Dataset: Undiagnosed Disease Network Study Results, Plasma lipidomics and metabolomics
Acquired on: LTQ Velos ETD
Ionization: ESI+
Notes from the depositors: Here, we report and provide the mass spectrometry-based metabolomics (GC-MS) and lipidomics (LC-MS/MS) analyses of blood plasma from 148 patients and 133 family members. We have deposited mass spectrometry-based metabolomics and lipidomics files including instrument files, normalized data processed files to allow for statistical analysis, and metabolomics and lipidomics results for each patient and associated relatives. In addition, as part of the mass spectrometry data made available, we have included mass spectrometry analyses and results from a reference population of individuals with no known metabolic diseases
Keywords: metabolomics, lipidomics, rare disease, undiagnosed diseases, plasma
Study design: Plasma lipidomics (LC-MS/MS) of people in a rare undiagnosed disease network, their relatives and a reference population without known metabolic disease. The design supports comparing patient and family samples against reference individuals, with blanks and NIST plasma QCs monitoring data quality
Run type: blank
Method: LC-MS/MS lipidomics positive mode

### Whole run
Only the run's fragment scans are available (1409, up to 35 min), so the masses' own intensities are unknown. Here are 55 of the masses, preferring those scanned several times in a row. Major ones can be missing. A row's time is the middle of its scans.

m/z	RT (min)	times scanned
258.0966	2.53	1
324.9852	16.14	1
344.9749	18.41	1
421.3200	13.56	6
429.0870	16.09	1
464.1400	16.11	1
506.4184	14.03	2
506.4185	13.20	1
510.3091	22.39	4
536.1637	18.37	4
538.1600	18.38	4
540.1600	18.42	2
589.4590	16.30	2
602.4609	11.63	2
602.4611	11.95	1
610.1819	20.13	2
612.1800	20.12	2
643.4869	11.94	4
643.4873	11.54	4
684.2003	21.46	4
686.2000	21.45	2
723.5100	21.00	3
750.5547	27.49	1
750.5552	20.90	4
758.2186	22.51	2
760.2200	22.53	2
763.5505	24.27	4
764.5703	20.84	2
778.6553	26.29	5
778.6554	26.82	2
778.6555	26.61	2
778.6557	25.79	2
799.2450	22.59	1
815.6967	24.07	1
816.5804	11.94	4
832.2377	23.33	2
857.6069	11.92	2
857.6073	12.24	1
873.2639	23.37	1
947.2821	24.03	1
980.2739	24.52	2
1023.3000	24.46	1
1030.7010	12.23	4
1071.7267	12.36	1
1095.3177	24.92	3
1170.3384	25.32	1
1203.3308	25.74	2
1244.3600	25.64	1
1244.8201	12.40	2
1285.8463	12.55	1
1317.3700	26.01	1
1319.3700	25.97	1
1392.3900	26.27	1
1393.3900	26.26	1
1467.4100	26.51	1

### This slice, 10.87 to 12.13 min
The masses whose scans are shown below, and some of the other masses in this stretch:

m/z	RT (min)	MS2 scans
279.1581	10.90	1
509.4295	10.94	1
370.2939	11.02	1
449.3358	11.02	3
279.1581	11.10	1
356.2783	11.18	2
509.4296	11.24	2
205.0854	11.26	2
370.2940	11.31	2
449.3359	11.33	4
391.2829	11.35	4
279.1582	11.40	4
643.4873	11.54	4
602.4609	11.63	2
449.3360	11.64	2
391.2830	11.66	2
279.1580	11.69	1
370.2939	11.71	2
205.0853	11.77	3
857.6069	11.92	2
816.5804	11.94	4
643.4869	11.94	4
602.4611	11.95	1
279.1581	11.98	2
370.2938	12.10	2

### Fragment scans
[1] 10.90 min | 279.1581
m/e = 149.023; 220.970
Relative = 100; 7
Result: Likely formula C16H22O4 ([M+H]+, ion C16H23O4+). (p = 0.96).
Peaks:
- m/z 149.023 C8H5O3+ (loss of C8H18O)

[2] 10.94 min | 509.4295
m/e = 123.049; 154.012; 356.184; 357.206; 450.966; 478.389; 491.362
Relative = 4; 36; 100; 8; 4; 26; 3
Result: Tentative composition C30H57N2O4+. A better scan would help confirm this.

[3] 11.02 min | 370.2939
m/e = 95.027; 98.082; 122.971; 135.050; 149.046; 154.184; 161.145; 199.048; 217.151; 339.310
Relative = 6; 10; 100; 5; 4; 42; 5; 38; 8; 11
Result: Tentative composition C21H40NO4+. A better scan would help confirm this. Some main peaks are unassigned, so the spectrum may be mixed.

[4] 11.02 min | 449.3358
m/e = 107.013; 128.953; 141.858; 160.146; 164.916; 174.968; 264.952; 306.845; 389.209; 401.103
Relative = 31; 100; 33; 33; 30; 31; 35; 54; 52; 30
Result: Tentative composition C26H45N2O4+. A better scan would help confirm this. Some main peaks are unassigned, so the spectrum may be mixed.

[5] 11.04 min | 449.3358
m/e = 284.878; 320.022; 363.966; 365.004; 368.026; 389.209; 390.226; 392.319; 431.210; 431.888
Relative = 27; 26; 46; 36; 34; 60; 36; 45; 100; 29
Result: Tentative composition C26H45N2O4+. A better scan would help confirm this. Some main peaks are unassigned, so the spectrum may be mixed.

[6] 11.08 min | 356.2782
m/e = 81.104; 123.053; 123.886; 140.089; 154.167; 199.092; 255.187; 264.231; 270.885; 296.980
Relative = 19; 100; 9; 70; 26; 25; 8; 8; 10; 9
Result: Tentative composition C20H38NO4+.

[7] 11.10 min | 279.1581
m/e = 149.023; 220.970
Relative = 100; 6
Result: Likely formula C16H22O4 ([M+H]+, ion C16H23O4+). (p = 0.74).
Chance of each structure for C16H22O4 [M+H]+:
- Dibutyl phthalate, CCCCOC(=O)c1ccccc1C(=O)OCCCC (26%)
- Octyl hydrogen phthalate, CCCCCCCCOC(=O)c1ccccc1C(=O)O (7%)
- Diisobutyl phthalate, CC(C)COC(=O)c1ccccc1C(=O)OCC(C)C (7%)
- not listed (60%)
Peaks:
- m/z 149.023 C8H5O3+ (loss of C8H18O)

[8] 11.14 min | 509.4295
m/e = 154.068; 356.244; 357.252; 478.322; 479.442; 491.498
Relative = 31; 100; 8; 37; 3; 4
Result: Tentative composition C30H57N2O4+. A better scan would help confirm this.

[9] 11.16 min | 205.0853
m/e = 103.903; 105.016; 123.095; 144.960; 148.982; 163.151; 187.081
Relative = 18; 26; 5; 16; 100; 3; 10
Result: Tentative composition C12H13O3+. A better scan would help confirm this. Some main peaks are unassigned, so the spectrum may be mixed.

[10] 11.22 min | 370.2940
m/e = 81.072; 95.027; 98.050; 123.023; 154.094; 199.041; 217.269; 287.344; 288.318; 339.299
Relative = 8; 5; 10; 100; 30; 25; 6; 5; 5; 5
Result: Tentative composition C21H40NO4+.

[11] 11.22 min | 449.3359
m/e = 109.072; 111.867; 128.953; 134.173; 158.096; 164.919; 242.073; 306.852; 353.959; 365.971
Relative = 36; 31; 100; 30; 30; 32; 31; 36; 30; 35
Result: Tentative composition C26H45N2O4+. A better scan would help confirm this. Some main peaks are unassigned, so the spectrum may be mixed.

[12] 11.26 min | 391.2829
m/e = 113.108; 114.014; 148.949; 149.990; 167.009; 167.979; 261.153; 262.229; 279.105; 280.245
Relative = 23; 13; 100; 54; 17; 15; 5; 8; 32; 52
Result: Tentative composition C24H39O4+. A better scan would help confirm this. Some main peaks are unassigned, so the spectrum may be mixed.

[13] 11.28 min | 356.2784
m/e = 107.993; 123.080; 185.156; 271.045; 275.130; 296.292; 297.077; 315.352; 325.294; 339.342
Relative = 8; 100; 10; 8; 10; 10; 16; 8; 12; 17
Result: Tentative composition C20H38NO4+. (p = 0.81).
Peaks:
- m/z 123.080 C8H11O+

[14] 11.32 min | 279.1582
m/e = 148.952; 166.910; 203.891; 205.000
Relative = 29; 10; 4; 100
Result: The ion is C16H23O4+. A better scan would help confirm this. Some main peaks are unassigned, so the spectrum may be mixed.

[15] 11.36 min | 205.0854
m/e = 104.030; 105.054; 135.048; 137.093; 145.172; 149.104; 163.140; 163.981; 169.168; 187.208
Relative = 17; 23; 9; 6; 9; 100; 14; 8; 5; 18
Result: Tentative composition C12H13O3+. A better scan would help confirm this. Some main peaks are unassigned, so the spectrum may be mixed.

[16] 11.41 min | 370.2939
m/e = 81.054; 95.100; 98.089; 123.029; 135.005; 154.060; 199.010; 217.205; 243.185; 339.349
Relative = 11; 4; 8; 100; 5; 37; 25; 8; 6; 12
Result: Tentative composition C21H40NO4+. A better scan would help confirm this. Some main peaks are unassigned, so the spectrum may be mixed.

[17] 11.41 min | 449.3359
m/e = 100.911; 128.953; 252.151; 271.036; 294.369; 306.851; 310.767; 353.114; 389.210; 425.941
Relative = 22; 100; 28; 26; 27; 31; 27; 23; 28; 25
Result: Tentative composition C26H45N2O4+. A better scan would help confirm this. Some main peaks are unassigned, so the spectrum may be mixed.

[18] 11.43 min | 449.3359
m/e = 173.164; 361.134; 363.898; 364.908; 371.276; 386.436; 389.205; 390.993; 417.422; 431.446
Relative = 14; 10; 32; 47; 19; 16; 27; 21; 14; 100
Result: Tentative composition C26H45N2O4+. A better scan would help confirm this. Some main peaks are unassigned, so the spectrum may be mixed.

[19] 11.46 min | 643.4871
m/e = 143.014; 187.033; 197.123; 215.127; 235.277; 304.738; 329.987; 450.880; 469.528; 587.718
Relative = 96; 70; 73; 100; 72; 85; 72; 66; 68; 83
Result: Tentative composition C35H67N2O8+. Another ion of the same compound would help confirm this.

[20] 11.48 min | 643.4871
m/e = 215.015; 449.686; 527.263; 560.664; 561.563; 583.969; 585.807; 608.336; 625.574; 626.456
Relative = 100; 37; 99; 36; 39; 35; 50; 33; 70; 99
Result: Tentative composition C35H67N2O8+. Another ion of the same compound would help confirm this.

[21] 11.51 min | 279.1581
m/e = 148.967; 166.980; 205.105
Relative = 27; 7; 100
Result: The ion is C16H23O4+. A better scan would help confirm this. Some main peaks are unassigned, so the spectrum may be mixed.

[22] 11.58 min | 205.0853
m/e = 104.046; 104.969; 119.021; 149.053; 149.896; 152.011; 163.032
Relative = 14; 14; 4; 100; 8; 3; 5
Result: Tentative composition C12H13O3+. A better scan would help confirm this. Some main peaks are unassigned, so the spectrum may be mixed.

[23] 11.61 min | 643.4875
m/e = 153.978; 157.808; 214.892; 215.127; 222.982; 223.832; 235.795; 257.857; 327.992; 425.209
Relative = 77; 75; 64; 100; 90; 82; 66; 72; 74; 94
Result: Tentative composition C35H67N2O8+. Another ion of the same compound would help confirm this.

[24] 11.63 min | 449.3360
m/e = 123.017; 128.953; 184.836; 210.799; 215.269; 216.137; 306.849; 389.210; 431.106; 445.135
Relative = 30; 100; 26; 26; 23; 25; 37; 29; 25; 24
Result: Tentative composition C26H45N2O4+. A better scan would help confirm this. Some main peaks are unassigned, so the spectrum may be mixed.

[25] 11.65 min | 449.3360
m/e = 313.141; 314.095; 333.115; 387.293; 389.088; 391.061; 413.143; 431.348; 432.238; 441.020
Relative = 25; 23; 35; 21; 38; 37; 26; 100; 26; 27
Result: Tentative composition C26H45N2O4+. A better scan would help confirm this. Some main peaks are unassigned, so the spectrum may be mixed.

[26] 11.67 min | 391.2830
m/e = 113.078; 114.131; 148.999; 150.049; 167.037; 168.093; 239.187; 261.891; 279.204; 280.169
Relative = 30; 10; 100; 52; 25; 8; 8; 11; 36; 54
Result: Tentative composition C24H39O4+. Some main peaks are unassigned, so the spectrum may be mixed.

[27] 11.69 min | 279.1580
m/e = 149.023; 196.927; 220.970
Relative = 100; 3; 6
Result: Likely formula C16H22O4 ([M+H]+, ion C16H23O4+). (p = 0.96).
Peaks:
- m/z 149.023 C8H5O3+ (loss of C8H18O)

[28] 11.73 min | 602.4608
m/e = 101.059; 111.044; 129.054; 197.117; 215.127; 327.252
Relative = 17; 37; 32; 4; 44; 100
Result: Likely formula C33H60O8 ([M+NH4]+, ion C33H64NO8+). (p = 0.94).
Chance of each structure for C33H60O8 [M+NH4]+:
- CCCCC(CC)COC(=O)CCCCC(=O)OCC(C)(C)COC(=O)CCCCC(=O)OCC(CC)CCCC (in silico) (11%)
- not listed (89%)
Peaks:
- m/z 327.252 C19H35O4+
- m/z 215.127 C11H19O4+
- m/z 129.054 C6H9O3+
- m/z 111.044 C6H7O2+
- m/z 101.059 C5H9O2+

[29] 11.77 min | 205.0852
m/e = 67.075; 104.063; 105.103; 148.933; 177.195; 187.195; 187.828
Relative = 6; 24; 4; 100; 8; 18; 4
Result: Tentative composition C12H13O3+. A better scan would help confirm this. Some main peaks are unassigned, so the spectrum may be mixed.

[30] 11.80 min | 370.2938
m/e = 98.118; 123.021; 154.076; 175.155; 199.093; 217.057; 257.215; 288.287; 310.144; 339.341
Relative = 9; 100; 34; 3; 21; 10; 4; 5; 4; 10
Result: Tentative composition C21H40NO4+. A better scan would help confirm this. Some main peaks are unassigned, so the spectrum may be mixed.

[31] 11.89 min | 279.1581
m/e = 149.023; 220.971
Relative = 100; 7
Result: Likely formula C16H22O4 ([M+H]+, ion C16H23O4+). (p = 0.96). Class: Benzene and substituted derivatives.
Peaks:
- m/z 149.023 C8H5O3+ (loss of C8H18O)

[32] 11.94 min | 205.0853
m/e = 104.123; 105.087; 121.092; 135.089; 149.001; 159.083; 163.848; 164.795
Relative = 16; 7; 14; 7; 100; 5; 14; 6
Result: Tentative composition C12H13O3+. A better scan would help confirm this. Some main peaks are unassigned, so the spectrum may be mixed.

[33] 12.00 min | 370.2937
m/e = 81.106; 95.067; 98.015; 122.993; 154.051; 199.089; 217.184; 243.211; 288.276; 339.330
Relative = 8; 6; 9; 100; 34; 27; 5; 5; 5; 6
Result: Tentative composition C21H40NO4+. A better scan would help confirm this.

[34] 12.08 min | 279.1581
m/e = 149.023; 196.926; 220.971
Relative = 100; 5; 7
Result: Likely formula C16H22O4 ([M+H]+, ion C16H23O4+). (p = 0.96).
Peaks:
- m/z 149.023 C8H5O3+ (loss of C8H18O)

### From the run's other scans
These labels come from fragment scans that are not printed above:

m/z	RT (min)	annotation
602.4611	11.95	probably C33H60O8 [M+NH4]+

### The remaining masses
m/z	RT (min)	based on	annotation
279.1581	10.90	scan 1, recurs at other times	probably C16H22O4 [M+H]+ (perhaps background, or a peak's tail)
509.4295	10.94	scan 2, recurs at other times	tentatively C30H57N2O4+ (perhaps background, or a peak's tail)
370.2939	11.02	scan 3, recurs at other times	tentatively C21H40NO4+ (the spectrum may be mixed) (perhaps background, or a peak's tail)
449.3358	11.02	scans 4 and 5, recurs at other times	tentatively C26H45N2O4+ (the spectrum may be mixed) (perhaps background, or a peak's tail)
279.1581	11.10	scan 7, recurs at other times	probably C16H22O4 [M+H]+ (perhaps background, or a peak's tail)
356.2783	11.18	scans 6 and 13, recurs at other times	tentatively C20H38NO4+ (perhaps background, or a peak's tail)
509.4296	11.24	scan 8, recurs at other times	tentatively C30H57N2O4+ (perhaps background, or a peak's tail)
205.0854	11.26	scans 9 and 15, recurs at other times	tentatively C12H13O3+ (the spectrum may be mixed) (perhaps background, or a peak's tail)
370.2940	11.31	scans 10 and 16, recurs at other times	tentatively C21H40NO4+ (perhaps background, or a peak's tail)
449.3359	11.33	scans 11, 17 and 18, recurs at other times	tentatively C26H45N2O4+ (the spectrum may be mixed) (perhaps background, or a peak's tail)
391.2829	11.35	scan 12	tentatively C24H39O4+ (the spectrum may be mixed)
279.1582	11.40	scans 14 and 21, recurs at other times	probably C16H23O4+ (the spectrum may be mixed) (perhaps background, or a peak's tail)
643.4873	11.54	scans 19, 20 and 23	tentatively C35H67N2O8+
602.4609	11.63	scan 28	probably C33H60O8 [M+NH4]+
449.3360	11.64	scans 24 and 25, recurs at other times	tentatively C26H45N2O4+ (the spectrum may be mixed) (perhaps background, or a peak's tail)
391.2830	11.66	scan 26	tentatively C24H39O4+ (the spectrum may be mixed)
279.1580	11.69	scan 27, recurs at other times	probably C16H22O4 [M+H]+ (perhaps background, or a peak's tail)
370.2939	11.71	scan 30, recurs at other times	tentatively C21H40NO4+ (the spectrum may be mixed) (perhaps background, or a peak's tail)
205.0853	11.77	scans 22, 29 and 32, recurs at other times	tentatively C12H13O3+ (the spectrum may be mixed) (perhaps background, or a peak's tail)
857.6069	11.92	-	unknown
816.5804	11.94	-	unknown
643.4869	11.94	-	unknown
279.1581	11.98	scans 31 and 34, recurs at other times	probably C16H22O4 [M+H]+ (perhaps background, or a peak's tail)
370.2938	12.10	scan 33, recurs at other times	tentatively C21H40NO4+ (perhaps background, or a peak's tail)